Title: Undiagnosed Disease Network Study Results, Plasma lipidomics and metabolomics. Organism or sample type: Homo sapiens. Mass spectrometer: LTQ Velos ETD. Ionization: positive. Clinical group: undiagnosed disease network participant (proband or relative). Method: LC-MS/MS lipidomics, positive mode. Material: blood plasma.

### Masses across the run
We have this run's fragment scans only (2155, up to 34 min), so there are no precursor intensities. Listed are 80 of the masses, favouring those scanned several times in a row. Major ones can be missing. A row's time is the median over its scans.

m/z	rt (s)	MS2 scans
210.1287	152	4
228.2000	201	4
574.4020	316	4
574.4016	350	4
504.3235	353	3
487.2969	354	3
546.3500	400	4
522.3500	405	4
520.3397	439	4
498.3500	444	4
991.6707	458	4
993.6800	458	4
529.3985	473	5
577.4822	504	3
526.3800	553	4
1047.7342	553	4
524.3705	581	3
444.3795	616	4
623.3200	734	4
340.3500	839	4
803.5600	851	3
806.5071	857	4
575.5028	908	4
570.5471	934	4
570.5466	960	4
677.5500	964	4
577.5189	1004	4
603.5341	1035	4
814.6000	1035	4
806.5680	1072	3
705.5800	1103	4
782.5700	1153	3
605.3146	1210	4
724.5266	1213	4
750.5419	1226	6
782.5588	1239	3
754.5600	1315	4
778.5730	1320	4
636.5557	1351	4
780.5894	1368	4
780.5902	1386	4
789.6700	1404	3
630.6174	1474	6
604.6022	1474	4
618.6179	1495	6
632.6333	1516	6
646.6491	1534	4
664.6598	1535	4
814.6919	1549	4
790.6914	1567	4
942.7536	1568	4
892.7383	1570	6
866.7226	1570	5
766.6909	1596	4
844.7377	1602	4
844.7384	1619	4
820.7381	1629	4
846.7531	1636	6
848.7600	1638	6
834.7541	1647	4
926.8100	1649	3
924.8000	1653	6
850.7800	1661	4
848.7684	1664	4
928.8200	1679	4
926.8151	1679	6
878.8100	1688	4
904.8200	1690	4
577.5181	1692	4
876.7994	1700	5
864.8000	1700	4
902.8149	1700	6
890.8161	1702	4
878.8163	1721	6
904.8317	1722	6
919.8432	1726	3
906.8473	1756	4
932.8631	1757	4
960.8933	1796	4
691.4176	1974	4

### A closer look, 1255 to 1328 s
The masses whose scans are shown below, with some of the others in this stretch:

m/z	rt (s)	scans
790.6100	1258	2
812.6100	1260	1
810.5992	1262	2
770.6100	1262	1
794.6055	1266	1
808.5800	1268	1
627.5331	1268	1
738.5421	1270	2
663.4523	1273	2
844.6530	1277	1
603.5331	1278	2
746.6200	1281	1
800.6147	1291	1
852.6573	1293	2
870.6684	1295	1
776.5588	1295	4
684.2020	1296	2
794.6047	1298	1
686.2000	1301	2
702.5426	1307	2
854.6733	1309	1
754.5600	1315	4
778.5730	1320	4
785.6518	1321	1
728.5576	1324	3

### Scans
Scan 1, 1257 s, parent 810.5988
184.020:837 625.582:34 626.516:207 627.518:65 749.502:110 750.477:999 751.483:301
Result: Best ion formula, uncertain: C46H85NO8P+. Some main peaks are unassigned, so the spectrum may be mixed.

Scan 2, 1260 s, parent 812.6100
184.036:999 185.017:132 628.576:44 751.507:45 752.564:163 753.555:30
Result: Best ion formula, uncertain: C46H85NO8P+. What was isolated is the M+2 isotope of that ion.

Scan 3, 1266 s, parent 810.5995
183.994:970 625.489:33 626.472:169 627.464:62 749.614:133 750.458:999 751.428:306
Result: Composition C46H85NO8P+; not identified further. This scan alone may not settle the call. Some main peaks are unassigned, so the spectrum may be mixed.

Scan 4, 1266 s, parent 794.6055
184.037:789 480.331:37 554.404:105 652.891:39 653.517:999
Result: Tentatively the lipid PC O-38:5 (C46H84NO7P, [M+H]+).
Fragment ions:
- 184.037: C4H11NO5P+
- 653.517: C38H72NO5P+•

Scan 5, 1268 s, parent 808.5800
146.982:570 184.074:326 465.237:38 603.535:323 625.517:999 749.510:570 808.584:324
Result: Best ion formula, uncertain: C44H84NNaO8P+. Likely class: Glycerophospholipids.
Fragment ions:
- 146.982: C2H5NaO4P+
- 603.535: C39H71O4+
- 749.510: C41H75NaO8P+
- 808.584: C44H84NNaO8P+ precursor

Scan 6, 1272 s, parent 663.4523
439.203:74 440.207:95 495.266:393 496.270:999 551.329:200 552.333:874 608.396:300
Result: Likely Tris(2,4-di-tert-butylphenyl)phosphate, CC(C)(C)c1ccc(OP(=O)(Oc2ccc(C(C)(C)C)cc2C(C)(C)C)Oc2ccc(C(C)(C)C)cc2C(C)(C)C)c(C(C)(C)C)c1 (C42H63O4P, [M+H]+).

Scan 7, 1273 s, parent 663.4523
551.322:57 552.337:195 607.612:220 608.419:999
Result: Composition C42H64O4P+; not identified further. This scan alone may not settle the call.

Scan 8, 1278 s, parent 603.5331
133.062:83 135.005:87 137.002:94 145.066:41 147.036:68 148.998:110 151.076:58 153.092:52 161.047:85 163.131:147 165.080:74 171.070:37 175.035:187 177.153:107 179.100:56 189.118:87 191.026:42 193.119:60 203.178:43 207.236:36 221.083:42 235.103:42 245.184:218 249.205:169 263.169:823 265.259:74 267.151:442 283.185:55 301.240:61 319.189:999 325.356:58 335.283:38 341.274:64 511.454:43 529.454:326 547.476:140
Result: Best ion formula, uncertain: C39H71O4+. This scan alone may not settle the call. Some main peaks are unassigned, so the spectrum may be mixed.

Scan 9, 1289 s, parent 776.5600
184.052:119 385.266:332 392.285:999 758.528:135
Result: Best ion formula, uncertain: C45H79NO7P+. This scan alone may not settle the call.

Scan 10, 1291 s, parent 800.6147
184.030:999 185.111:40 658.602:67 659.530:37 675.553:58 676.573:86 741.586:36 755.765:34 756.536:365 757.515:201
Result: Best ion formula, uncertain: C45H87NO8P+.

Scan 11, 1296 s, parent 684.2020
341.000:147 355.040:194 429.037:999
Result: Likely siloxane background ion. This scan alone may not settle the call.

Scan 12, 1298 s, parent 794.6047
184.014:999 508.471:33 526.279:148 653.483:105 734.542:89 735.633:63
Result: Best ion formula, uncertain: C46H85NO7P+. This scan alone may not settle the call.

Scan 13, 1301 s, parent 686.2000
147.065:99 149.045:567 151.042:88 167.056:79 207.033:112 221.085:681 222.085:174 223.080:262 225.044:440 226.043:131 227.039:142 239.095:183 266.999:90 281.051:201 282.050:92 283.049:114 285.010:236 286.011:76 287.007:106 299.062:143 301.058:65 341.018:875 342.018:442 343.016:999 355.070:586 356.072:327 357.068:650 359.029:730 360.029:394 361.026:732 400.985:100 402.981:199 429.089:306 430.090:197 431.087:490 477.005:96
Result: Fragments with one fitting formula: 149.045 C5H9O5+, 147.065 C6H11O4+.

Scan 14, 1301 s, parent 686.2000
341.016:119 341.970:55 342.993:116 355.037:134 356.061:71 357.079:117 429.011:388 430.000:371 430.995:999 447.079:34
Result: Likely siloxane background ion. This scan alone may not settle the call.

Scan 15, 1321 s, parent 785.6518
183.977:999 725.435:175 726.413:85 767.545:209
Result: Best ion formula, uncertain: C45H90N2O6P+. Some main peaks are unassigned, so the spectrum may be mixed.

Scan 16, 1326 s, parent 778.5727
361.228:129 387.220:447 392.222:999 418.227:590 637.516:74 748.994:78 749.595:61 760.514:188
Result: Composition C45H81NO7P+; not identified further. Likely class: Glycerophospholipids. This scan alone may not settle the call.
Fragment ions:
- 387.220: C26H29NO2+•
- 392.222: C25H30NO3+
- 418.227: C24H35O4P+•
- 637.516: C35H74O7P+

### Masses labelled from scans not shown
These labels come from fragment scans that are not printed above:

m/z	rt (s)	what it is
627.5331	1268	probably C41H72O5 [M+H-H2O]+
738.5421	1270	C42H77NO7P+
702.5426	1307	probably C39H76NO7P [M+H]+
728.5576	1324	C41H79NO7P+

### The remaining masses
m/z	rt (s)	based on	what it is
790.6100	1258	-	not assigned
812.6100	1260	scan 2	perhaps an isotope peak of C46H85NO8P+
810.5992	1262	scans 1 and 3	tentatively C46H85NO8P+ (the spectrum may be mixed)
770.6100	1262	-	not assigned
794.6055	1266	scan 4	tentatively PC O-38:5, C46H84NO7P [M+H]+
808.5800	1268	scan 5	tentatively C44H84NNaO8P+
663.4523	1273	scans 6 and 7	likely Tris(2,4-di-tert-butylphenyl)phosphate, C42H63O4P [M+H]+, usually a lab contaminant
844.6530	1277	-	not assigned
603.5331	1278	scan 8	tentatively C39H71O4+ (the spectrum may be mixed)
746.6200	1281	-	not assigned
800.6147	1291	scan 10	tentatively C45H87NO8P+
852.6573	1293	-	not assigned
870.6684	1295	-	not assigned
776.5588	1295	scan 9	tentatively C45H79NO7P+
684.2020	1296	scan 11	probably a siloxane background ion
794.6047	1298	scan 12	tentatively C46H85NO7P+
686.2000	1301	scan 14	probably a siloxane background ion
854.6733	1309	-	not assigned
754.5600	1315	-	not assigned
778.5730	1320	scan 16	probably C45H81NO7P+
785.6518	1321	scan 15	tentatively C45H90N2O6P+ (the spectrum may be mixed)